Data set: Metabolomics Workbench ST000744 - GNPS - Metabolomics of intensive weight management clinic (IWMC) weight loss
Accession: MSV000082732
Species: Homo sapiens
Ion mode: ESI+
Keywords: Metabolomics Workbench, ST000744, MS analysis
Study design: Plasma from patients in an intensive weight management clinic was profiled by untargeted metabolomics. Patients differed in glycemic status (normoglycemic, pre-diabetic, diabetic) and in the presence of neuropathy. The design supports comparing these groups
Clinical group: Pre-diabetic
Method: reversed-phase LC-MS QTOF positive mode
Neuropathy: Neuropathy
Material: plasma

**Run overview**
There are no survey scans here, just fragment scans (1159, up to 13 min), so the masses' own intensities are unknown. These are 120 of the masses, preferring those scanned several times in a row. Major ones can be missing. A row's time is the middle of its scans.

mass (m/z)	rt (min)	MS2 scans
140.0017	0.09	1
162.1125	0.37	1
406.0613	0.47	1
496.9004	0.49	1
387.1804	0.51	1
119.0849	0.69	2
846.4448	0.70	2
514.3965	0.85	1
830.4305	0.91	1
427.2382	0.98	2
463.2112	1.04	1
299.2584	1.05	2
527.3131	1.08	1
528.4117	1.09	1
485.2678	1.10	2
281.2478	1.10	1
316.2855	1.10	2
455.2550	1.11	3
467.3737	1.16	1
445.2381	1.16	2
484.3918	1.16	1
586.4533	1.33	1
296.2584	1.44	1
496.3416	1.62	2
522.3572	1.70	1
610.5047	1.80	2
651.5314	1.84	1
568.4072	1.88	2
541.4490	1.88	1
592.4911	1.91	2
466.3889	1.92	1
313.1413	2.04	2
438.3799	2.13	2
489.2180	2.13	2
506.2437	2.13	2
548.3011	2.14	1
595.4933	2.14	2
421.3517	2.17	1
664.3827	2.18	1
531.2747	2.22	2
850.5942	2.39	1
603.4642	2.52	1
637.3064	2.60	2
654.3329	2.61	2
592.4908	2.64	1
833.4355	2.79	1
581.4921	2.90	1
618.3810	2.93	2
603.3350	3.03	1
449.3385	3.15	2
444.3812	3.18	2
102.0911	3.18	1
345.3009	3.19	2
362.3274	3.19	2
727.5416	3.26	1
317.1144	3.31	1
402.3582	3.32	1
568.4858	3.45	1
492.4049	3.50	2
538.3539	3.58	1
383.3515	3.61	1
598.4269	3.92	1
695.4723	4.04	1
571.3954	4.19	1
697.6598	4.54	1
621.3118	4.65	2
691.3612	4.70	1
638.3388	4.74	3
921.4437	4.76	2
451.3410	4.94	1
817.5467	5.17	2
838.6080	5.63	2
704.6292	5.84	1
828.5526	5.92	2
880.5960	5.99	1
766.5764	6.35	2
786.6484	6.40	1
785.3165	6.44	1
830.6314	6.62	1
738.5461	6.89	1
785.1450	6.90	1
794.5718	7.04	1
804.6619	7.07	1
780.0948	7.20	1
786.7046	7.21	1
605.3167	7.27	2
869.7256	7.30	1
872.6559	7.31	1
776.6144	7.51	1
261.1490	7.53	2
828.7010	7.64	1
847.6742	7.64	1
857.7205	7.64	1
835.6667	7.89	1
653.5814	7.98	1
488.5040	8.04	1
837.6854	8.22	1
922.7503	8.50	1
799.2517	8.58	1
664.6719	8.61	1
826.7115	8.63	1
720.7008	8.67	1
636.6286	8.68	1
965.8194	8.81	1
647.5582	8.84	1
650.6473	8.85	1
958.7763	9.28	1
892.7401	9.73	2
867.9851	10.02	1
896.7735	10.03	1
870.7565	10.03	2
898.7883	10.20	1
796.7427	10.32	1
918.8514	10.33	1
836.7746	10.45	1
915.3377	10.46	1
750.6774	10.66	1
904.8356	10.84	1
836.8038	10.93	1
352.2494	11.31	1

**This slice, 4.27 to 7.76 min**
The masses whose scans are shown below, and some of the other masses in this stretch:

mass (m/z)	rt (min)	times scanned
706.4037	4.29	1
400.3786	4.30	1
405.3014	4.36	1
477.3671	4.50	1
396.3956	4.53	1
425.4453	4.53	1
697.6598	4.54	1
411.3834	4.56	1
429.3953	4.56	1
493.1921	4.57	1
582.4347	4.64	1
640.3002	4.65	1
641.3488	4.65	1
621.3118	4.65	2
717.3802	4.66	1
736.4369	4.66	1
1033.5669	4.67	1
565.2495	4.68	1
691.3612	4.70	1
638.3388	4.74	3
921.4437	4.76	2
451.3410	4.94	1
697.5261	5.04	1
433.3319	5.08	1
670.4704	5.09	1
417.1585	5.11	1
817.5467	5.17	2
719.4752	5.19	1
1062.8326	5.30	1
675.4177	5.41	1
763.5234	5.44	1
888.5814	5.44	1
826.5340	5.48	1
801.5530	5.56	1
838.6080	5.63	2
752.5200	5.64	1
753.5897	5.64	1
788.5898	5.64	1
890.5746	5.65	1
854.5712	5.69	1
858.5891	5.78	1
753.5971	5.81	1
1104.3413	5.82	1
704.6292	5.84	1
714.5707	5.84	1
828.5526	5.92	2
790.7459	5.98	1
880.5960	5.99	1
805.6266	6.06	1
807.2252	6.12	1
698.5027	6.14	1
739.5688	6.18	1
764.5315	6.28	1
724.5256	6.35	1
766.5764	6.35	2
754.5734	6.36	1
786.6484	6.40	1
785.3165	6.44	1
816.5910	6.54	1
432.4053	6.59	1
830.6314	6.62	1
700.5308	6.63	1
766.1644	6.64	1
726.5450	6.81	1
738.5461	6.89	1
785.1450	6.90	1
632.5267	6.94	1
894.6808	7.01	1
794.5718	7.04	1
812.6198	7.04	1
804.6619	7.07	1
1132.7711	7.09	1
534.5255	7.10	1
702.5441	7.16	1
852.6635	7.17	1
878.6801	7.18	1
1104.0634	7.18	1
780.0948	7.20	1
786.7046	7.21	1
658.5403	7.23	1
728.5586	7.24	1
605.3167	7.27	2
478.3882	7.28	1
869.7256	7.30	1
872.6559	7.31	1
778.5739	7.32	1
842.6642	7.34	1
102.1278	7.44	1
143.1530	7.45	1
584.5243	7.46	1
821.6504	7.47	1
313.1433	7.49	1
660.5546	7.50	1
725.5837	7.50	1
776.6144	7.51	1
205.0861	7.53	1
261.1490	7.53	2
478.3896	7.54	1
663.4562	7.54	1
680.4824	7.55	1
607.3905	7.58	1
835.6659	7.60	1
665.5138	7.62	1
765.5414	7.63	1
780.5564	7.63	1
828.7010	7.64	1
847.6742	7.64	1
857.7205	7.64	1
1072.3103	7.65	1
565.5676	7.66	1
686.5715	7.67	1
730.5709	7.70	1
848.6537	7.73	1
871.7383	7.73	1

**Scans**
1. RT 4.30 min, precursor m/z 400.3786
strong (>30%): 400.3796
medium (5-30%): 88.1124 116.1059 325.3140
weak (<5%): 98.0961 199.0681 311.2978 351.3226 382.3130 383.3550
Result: Fragments with one fitting formula: 98.0961 C6H12N+, 88.1124 C5H14N+.

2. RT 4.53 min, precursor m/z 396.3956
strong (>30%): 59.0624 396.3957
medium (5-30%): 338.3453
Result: Best ion formula, uncertain: C24H50N3O+. Another ion of the same compound would help confirm this. Much of the strong signal is not assigned to this ion.

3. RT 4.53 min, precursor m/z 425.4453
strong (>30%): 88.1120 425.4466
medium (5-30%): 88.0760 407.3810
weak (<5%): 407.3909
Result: Formula candidates: C27H57N2O+, score 0.19. Fragments with one fitting formula: 88.1120 C5H14N+, 88.0760 C4H10NO+.

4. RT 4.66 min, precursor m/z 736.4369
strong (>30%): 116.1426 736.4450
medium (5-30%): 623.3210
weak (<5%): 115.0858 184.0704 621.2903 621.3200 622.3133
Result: Fragments with one fitting formula: 116.1426 C7H18N+, 115.0858 C5H11N2O+.

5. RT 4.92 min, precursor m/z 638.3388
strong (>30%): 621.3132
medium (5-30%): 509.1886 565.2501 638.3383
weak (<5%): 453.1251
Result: Best ion formula, uncertain: C33H54NO7P2+.
Ranked candidates for C33H50O7P2 [M+NH4]+:
  CC(C)(C)c1ccc(OP2OCC3(CO2)COP(=O)(Oc2ccc(C(C)(C)C)cc2C(C)(C)C)OC3)c(C(C)(C)C)c1 (0.39)
  not listed (0.61)
Peak formulas, by exact mass:
  638.3383: precursor
  621.3132: C33H51O7P2+ (NH3 lost)
  565.2501: C29H43O7P2+ (C4H11N lost)

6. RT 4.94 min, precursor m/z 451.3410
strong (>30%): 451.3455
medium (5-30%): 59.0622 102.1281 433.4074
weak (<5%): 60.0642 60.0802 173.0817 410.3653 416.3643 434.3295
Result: Fragments with one fitting formula: 102.1281 C6H16N+, 60.0802 C3H10N+.

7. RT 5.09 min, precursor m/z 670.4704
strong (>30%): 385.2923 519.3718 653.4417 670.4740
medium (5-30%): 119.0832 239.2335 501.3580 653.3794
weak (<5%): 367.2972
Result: Formula candidates: C35H69NNaO7S+, score 0.21. Losses from the precursor: NH3 to 653.4417.

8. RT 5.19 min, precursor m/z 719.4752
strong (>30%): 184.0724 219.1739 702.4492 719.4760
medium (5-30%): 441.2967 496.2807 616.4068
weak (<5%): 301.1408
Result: Formula candidates: C42H63N4O6+, score 0.22.

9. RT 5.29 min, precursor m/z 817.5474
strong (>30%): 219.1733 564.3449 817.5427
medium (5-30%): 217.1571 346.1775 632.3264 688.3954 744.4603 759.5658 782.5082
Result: Ion C48H73N4O7+, likely [M+NH4]+ of C48H69N3O7; structure open. Class: Benzene and substituted derivatives.
Ranked candidates for C48H69N3O7 [M+NH4]+:
  CC(C)(C)c1cc(Cn2c(=O)n(Cc3cc(C(C)(C)C)c(O)c(C(C)(C)C)c3)c(=O)n(C(O)c3cc(C(C)(C)C)c(O)c(C(C)(C)C)c3)c2=O)cc(C(C)(C)C)c1O (in silico) (0.12)
  CC(C)(C)c1cc(Cn2c(=O)n(Cc3cc(C(C)(C)C)c(O)c(C(C)(C)C)c3)c(=O)n(Cc3cc(C(C)(C)C)c(O)c(C(C)(C)CO)c3)c2=O)cc(C(C)(C)C)c1O (in silico) (0.04)
  not listed (0.84)
Peak formulas, by exact mass:
  817.5427: precursor
  782.5082: C48H68N3O6+ (H2O + NH3 lost)
  744.4603: C44H62N3O7+ (C4H11N lost)
  688.3954: C40H54N3O7+
  564.3449: C33H46N3O5+
  219.1733: C15H23O+

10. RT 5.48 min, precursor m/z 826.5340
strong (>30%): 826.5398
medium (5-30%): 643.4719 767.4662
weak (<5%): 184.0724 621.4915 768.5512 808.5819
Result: Composition C46H78NNaO8P+; not identified further.

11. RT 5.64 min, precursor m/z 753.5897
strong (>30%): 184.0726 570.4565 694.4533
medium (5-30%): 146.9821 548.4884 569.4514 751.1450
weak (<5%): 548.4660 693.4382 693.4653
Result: Ion C43H82N2O6P+, likely [M+H]+ of C43H81N2O6P; structure open.

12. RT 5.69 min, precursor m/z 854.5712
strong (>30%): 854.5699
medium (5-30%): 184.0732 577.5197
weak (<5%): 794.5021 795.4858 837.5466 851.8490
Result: Best ion formula, uncertain: C43H85NO13P+.
Peak formulas, by exact mass:
  854.5699: precursor
  837.5466: C43H82O13P+ (NH3 lost)
  577.5197: C37H69O4+
  184.0732: C5H15NO4P+

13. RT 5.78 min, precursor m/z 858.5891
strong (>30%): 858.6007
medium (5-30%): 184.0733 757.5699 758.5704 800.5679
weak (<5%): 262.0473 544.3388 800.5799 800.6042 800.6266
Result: Best ion formula, uncertain: C46H85NO11P+.
Peak formulas, by exact mass:
  800.5799: C44H83NO9P+ (C2H2O2 lost)
  757.5699: C43H82O8P+
  544.3388: C28H51NO7P+
  262.0473: C9H13NO6P+
  184.0733: C5H15NO4P+

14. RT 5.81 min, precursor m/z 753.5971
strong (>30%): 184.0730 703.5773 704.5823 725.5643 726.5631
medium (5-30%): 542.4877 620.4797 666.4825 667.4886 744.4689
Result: A weak lead: SM 38:4;O2, C43H81N2O6P, [M+H]+.
Peak formulas, by exact mass:
  726.5631: C41H79N2O6P+•
  703.5773: C39H80N2O6P+ (C4H2 lost)
  667.4886: C38H70NO6P+•
  666.4825: C38H69NO6P+ (C5H13N lost)
  620.4797: C37H67NO4P+
  184.0730: C5H15NO4P+

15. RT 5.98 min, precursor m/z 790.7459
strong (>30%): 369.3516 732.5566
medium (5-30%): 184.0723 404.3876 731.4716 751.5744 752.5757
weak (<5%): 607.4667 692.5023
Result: Best ion formula, uncertain: C54H96NO2+.

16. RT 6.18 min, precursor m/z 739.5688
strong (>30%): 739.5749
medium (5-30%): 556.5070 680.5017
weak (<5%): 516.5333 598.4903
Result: Ion C40H81N2NaO6P+, likely [M+Na]+ of C40H81N2O6P; structure open. Class: Sphingolipids.
Peak formulas, by exact mass:
  739.5749: precursor
  680.5017: C37H72NNaO6P+ (C3H9N lost)

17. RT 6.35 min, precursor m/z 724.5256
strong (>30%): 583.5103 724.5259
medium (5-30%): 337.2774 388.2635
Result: A weak lead: PE O-36:5, C41H74NO7P, [M+H]+.
Peak formulas, by exact mass:
  724.5259: precursor
  583.5103: C39H67O3+
  388.2635: C27H34NO+
  337.2774: C24H35N+•

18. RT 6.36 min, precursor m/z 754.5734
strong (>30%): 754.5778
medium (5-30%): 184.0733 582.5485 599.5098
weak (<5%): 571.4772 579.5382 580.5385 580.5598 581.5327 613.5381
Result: Best ion formula, uncertain: C43H81NO7P+.
Peak formulas, by exact mass:
  754.5778: precursor
  579.5382: C40H69NO+•
  184.0733: C5H15NO4P+

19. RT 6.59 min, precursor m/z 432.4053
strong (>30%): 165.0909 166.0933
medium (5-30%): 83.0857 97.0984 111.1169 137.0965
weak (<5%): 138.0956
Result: Fragments with one fitting formula: 137.0965 C9H13O+, 111.1169 C8H15+, 83.0857 C6H11+.

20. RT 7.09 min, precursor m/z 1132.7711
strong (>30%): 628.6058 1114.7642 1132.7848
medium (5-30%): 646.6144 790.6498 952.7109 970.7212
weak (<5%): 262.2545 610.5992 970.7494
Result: Composition C60H110NO18+; not identified further. Class: Sphingolipids.
Peak formulas, by exact mass:
  1114.7642: C60H108NO17+ (H2O lost)
  970.7494: C55H104NO12+
  970.7212: C54H100NO13+
  952.7109: C54H98NO12+
  646.6144: C42H80NO3+

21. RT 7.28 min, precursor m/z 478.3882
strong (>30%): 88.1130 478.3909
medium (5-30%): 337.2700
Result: Best ion formula, uncertain: C29H52NO4+. A better scan would help confirm this.

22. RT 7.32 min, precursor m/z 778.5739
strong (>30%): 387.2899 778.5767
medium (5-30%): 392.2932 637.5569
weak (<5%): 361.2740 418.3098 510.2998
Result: A weak lead: PE O-40:6, C45H80NO7P, [M+H]+.
Peak formulas, by exact mass:
  778.5767: precursor
  637.5569: C43H73O3+
  510.2998: C27H45NO6P+
  387.2899: C25H39O3+
  361.2740: C23H37O3+

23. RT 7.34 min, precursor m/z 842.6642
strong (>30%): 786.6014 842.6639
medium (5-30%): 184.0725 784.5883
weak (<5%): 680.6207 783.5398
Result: Ion C48H93NO8P+, likely [M+H]+ of C48H92NO8P; structure open. Class: Glycerophospholipids.
Peak formulas, by exact mass:
  842.6639: precursor
  786.6014: C44H85NO8P+ (C4H8 lost)
  784.5883: C44H83NO8P+ (C4H10 lost)
  184.0725: C5H15NO4P+

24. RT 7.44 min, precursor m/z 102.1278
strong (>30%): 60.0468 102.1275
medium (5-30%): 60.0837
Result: Best ion formula, uncertain: C6H16N+.

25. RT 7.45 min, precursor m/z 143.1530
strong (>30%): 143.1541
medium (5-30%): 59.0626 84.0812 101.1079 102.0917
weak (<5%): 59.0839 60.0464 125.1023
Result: Ion C8H19N2+, likely [M+H]+ of C8H18N2; structure open.

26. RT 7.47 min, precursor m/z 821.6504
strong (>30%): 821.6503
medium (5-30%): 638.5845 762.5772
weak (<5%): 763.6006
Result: Probably SM 41:2;O2, C46H91N2O6P, as [M+Na]+.
Peak formulas, by exact mass:
  821.6503: precursor
  763.6006: C44H85NaO6P+ (C2H6N2 lost)
  762.5772: C43H82NNaO6P+ (C3H9N lost)

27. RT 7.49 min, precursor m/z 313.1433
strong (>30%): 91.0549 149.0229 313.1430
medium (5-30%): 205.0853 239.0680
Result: [M+H]+ of C19H20O4; probably Benzyl butyl phthalate, CCCCOC(=O)c1ccccc1C(=O)OCc1ccccc1 or a near isomer. Class: Benzene and substituted derivatives.
Ranked candidates for C19H20O4 [M+H]+:
  Benzyl butyl phthalate, CCCCOC(=O)c1ccccc1C(=O)OCc1ccccc1 (0.45)
  not listed (0.55)
Peak formulas, by exact mass:
  313.1430: precursor
  205.0853: C12H13O3+
  149.0229: C8H5O3+
  91.0549: C7H7+

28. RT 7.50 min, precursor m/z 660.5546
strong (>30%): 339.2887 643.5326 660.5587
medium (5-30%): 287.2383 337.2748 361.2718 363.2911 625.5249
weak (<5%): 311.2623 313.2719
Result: Composition C41H74NO5+; not identified further. Class: Glycerolipids. A better scan would help confirm this.
Peak formulas, by exact mass:
  660.5587: precursor
  363.2911: C26H37N+•
  361.2718: C23H37O3+
  339.2887: C21H39O3+
  337.2748: C21H37O3+
  313.2719: C19H37O3+

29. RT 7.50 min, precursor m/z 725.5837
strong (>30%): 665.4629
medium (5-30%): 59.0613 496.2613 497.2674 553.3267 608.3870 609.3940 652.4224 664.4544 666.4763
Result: Best ion formula, uncertain: C45H77N2O5+. Another ion of the same compound would help confirm this.

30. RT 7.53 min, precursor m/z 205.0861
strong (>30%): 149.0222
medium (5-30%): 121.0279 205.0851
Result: [M+H-H2O]+ of C12H14O4; probably Monobutyl phthalate, CCCCOC(=O)c1ccccc1C(=O)O or a near isomer. Class: Benzene and substituted derivatives.
Ranked candidates for C12H14O4 [M+H-H2O]+:
  Monobutyl phthalate, CCCCOC(=O)c1ccccc1C(=O)O (0.39)
  not listed (0.61)
Peak formulas, by exact mass:
  205.0851: precursor
  149.0222: C8H5O3+ (C4H8 lost)
  121.0279: C7H5O2+ (C5H8O lost)

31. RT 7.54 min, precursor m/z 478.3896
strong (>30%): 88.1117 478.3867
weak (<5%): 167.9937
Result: Best ion formula, uncertain: C29H52NO4+.
Peak formulas, by exact mass:
  478.3867: precursor
  88.1117: C5H14N+

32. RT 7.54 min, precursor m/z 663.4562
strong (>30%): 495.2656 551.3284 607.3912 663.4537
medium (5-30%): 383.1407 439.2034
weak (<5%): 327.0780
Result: Tris(2,4-di-tert-butylphenyl)phosphate, C42H63O4P, [M+H]+, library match (level 2). SMILES CC(C)(C)c1ccc(OP(=O)(Oc2ccc(C(C)(C)C)cc2C(C)(C)C)Oc2ccc(C(C)(C)C)cc2C(C)(C)C)c(C(C)(C)C)c1. Class: Organic acids and derivatives / Organic phosphoric acids and derivatives.
Peak formulas, by exact mass:
  663.4537: precursor
  607.3912: C38H56O4P+ (C4H8 lost)
  551.3284: C34H48O4P+
  495.2656: C30H40O4P+
  439.2034: C26H32O4P+
  383.1407: C22H24O4P+

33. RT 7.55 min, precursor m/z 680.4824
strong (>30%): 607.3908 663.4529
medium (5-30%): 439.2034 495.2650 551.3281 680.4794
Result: Comes out with scan 32, and together they fit one molecule, C42H63O4P, as [M+H]+ there and [M+NH4]+ here. Likely Tris(2,4-di-tert-butylphenyl)phosphate, CC(C)(C)c1ccc(OP(=O)(Oc2ccc(C(C)(C)C)cc2C(C)(C)C)Oc2ccc(C(C)(C)C)cc2C(C)(C)C)c(C(C)(C)C)c1 (C42H63O4P, [M+NH4]+). Class: Organic phosphoric acids and derivatives.
Ranked candidates for C42H63O4P [M+NH4]+:
  Tris(2,4-di-tert-butylphenyl)phosphate, CC(C)(C)c1ccc(OP(=O)(Oc2ccc(C(C)(C)C)cc2C(C)(C)C)Oc2ccc(C(C)(C)C)cc2C(C)(C)C)c(C(C)(C)C)c1 (0.73)
  tris(3,5-ditert-butylphenyl) phosphate, CC(C)(C)c1cc(OP(=O)(Oc2cc(C(C)(C)C)cc(C(C)(C)C)c2)Oc2cc(C(C)(C)C)cc(C(C)(C)C)c2)cc(C(C)(C)C)c1 (0.04)
  not listed (0.23)
Peak formulas, by exact mass:
  680.4794: precursor
  663.4529: C42H64O4P+ (NH3 lost)
  607.3908: C38H56O4P+ (C4H11N lost)
  551.3281: C34H48O4P+
  495.2650: C30H40O4P+
  439.2034: C26H32O4P+

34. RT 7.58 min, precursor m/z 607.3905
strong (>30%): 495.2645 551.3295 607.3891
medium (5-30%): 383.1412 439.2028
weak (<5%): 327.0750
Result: Ion C38H56O4P+, likely [M+H]+ of C38H55O4P; structure open. Class: Organic phosphoric acids and derivatives.
Ranked candidates for C38H55O4P [M+H]+:
  CC(C)(C)c1ccc(OP(=O)(Oc2ccc(C(C)(C)C)cc2C(C)(C)C)Oc2ccc(C(C)(C)C)cc2C(C)(C)C)cc1 (in silico) (0.16)
  (2-tert-butylphenyl) bis(2,4-ditert-butylphenyl) phosphate, CC(C)(C)c1ccc(OP(=O)(Oc2ccccc2C(C)(C)C)Oc2ccc(C(C)(C)C)cc2C(C)(C)C)c(C(C)(C)C)c1 (0.04)
  not listed (0.80)
Peak formulas, by exact mass:
  607.3891: precursor
  551.3295: C34H48O4P+ (C4H8 lost)
  495.2645: C30H40O4P+
  439.2028: C26H32O4P+
  383.1412: C22H24O4P+

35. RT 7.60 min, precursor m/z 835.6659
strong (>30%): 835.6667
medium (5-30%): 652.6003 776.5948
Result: [M+Na]+ of SM 42:2;O2, C47H93N2O6P.
Peak formulas, by exact mass:
  835.6667: precursor
  776.5948: C44H84NNaO6P+ (C3H9N lost)

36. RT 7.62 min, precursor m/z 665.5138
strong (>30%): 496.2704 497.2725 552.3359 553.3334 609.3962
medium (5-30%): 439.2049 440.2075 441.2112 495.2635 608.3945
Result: Composition C41H70NaO5+; not identified further. Another ion of the same compound would help confirm this.

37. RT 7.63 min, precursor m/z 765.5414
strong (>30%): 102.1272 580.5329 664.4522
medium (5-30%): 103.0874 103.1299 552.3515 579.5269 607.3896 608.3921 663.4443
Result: Fragments with one fitting formula: 103.0874 C4H11N2O+, 102.1272 C6H16N+.

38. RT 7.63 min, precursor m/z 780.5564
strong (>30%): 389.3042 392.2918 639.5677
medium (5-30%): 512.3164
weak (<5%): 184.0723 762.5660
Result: Ion C44H79NO8P+, likely [M+H]+ of C44H78NO8P; structure open. A better scan would help confirm this.
Peak formulas, by exact mass:
  639.5677: C43H75O3+
  392.2918: C20H43NO4P+
  389.3042: C25H41O3+
  184.0723: C5H15NO4P+

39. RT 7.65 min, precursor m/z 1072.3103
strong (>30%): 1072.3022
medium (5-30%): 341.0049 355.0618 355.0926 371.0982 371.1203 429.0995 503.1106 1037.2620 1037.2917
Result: Likely siloxane background ion. A better scan would help confirm this.

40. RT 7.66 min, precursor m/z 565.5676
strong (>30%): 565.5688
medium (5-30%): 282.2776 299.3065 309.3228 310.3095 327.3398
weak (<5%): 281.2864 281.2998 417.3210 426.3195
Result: Best ion formula, uncertain: C36H73N2O2+. This spectrum alone may not be enough to confirm it.
Ranked candidates for C36H72N2O2 [M+H]+:
  N-[2-(hexadecanoylamino)ethyl]octadecanamide, CCCCCCCCCCCCCCCCCC(=O)NCCNC(=O)CCCCCCCCCCCCCCC (0.11)
  CCCCCCCCCCCCCCCC(=O)NCCN(CC)C(=O)CCCCCCCCCCCCCCC (in silico) (0.05)
  not listed (0.84)
Peak formulas, by exact mass:
  565.5688: precursor
  310.3095: C20H40NO+
  299.3065: C18H39N2O+
  282.2776: C18H36NO+

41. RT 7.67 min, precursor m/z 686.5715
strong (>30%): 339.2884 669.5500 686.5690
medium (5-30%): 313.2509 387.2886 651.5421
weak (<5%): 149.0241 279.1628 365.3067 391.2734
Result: Composition C43H76NO5+; not identified further. A better scan would help confirm this.

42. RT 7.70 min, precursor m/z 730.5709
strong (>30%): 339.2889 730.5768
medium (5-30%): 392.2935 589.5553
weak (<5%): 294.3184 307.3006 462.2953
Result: A weak lead: PE O-36:2, C41H80NO7P, [M+H]+.
Peak formulas, by exact mass:
  730.5768: precursor
  589.5553: C39H73O3+
  462.2953: C23H45NO6P+
  339.2889: C21H39O3+
  307.3006: C21H39O+

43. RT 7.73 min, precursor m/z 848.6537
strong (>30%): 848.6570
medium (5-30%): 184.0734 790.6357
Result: Best ion formula, uncertain: C50H91NO7P+. A better scan would help confirm this.

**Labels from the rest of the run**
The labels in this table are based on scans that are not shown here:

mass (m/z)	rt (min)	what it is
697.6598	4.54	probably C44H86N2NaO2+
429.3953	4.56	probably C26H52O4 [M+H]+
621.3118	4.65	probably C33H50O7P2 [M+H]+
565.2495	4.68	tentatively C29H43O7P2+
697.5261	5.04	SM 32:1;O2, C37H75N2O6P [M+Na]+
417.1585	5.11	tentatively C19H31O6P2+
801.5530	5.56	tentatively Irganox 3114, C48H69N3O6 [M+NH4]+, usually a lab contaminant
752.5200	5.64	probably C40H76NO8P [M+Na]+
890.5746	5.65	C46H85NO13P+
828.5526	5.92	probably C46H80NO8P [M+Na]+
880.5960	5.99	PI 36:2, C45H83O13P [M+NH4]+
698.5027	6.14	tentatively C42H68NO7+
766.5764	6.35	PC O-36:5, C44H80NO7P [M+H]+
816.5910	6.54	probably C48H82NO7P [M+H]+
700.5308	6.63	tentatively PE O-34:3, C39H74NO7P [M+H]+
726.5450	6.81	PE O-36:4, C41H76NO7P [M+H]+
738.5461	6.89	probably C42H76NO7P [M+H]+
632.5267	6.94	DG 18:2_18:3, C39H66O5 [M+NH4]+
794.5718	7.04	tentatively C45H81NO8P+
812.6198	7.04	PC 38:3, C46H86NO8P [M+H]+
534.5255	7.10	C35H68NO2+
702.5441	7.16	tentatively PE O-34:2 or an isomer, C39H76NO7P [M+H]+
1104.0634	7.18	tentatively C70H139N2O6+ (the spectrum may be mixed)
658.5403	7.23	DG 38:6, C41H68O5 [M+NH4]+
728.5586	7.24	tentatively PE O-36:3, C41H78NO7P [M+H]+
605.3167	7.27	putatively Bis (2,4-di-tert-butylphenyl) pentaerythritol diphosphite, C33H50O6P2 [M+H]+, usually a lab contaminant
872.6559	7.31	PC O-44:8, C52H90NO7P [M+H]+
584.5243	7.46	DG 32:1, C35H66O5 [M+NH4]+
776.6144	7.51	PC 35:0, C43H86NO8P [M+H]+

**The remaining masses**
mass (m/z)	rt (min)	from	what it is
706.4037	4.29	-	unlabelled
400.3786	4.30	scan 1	unlabelled
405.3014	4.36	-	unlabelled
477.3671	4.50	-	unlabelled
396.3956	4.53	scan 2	tentatively C24H50N3O+ (the spectrum may be mixed)
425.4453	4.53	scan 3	unlabelled
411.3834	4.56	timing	probably [M+H-H2O]+ of the molecule that gives 429.3953 (C26H52O4)
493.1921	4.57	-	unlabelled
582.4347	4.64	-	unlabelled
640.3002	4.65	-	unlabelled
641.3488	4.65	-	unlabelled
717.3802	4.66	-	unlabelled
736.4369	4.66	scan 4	unlabelled
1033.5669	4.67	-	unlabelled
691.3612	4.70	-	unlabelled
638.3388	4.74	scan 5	tentatively C33H54NO7P2+
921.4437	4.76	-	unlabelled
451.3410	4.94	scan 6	unlabelled
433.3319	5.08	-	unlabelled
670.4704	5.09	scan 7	unlabelled
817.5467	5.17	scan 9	probably C48H69N3O7 [M+NH4]+
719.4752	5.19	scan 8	unlabelled
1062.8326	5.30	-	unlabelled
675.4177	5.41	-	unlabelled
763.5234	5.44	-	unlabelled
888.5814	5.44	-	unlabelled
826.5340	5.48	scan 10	probably C46H78NNaO8P+
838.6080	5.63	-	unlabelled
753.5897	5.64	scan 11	probably C43H81N2O6P [M+H]+
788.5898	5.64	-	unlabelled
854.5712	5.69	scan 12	tentatively C43H85NO13P+
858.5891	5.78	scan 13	tentatively C46H85NO11P+
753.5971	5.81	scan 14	tentatively SM 38:4;O2, C43H81N2O6P [M+H]+
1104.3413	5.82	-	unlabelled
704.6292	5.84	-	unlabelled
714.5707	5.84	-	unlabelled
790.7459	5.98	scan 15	tentatively C54H96NO2+
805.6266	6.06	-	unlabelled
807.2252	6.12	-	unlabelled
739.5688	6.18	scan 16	probably C40H81N2O6P [M+Na]+
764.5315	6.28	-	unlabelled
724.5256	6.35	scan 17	tentatively PE O-36:5, C41H74NO7P [M+H]+
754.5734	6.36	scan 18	tentatively C43H81NO7P+
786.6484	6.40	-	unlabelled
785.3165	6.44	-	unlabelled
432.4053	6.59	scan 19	unlabelled
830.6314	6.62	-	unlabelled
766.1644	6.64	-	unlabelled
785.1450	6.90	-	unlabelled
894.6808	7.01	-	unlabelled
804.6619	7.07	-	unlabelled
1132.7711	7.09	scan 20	C60H110NO18+
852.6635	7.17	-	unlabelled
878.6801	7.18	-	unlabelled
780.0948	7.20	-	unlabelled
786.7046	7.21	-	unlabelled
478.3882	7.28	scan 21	tentatively C29H52NO4+
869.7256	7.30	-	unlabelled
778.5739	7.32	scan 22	tentatively PE O-40:6, C45H80NO7P [M+H]+
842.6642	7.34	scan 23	probably C48H92NO8P [M+H]+
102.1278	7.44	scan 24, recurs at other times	tentatively C6H16N+ (perhaps background, or a peak's tail)
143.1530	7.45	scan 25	probably C8H18N2 [M+H]+
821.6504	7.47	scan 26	likely SM 41:2;O2, C46H91N2O6P [M+Na]+
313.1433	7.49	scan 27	likely Benzyl butyl phthalate or an isomer, C19H20O4 [M+H]+, usually a lab contaminant
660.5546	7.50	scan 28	probably C41H74NO5+
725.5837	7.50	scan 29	tentatively C45H77N2O5+
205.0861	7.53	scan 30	likely Monobutyl phthalate or an isomer, C12H14O4 [M+H-H2O]+, usually a lab contaminant
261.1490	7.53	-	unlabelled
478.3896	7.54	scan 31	tentatively C29H52NO4+
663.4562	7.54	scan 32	putatively Tris(2,4-di-tert-butylphenyl)phosphate, C42H63O4P [M+H]+, usually a lab contaminant
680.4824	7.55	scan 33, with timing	probably [M+NH4]+ of the molecule that gives 663.4562 (putatively Tris(2,4-di-tert-butylphenyl)phosphate), usually a lab contaminant
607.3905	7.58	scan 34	probably C38H55O4P [M+H]+
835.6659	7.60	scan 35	SM 42:2;O2, C47H93N2O6P [M+Na]+
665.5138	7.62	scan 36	probably C41H70NaO5+
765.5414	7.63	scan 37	unlabelled
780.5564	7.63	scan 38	probably C44H78NO8P [M+H]+
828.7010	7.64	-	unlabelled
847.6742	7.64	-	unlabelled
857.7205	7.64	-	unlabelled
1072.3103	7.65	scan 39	probably a siloxane background ion
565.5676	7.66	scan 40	tentatively C36H73N2O2+
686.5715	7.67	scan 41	probably C43H76NO5+
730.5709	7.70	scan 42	tentatively PE O-36:2, C41H80NO7P [M+H]+
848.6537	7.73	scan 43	tentatively C50H91NO7P+
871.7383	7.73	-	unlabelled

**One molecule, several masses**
- At 4.56 min, 2 masses probably come from one molecule, C26H52O4: 429.3953 [M+H]+ and 411.3834 [M+H-H2O]+.
- At 7.54 min, 2 masses probably come from one molecule, putatively Tris(2,4-di-tert-butylphenyl)phosphate (C42H63O4P), usually a lab contaminant: 663.4562 [M+H]+ and 680.4824 [M+NH4]+.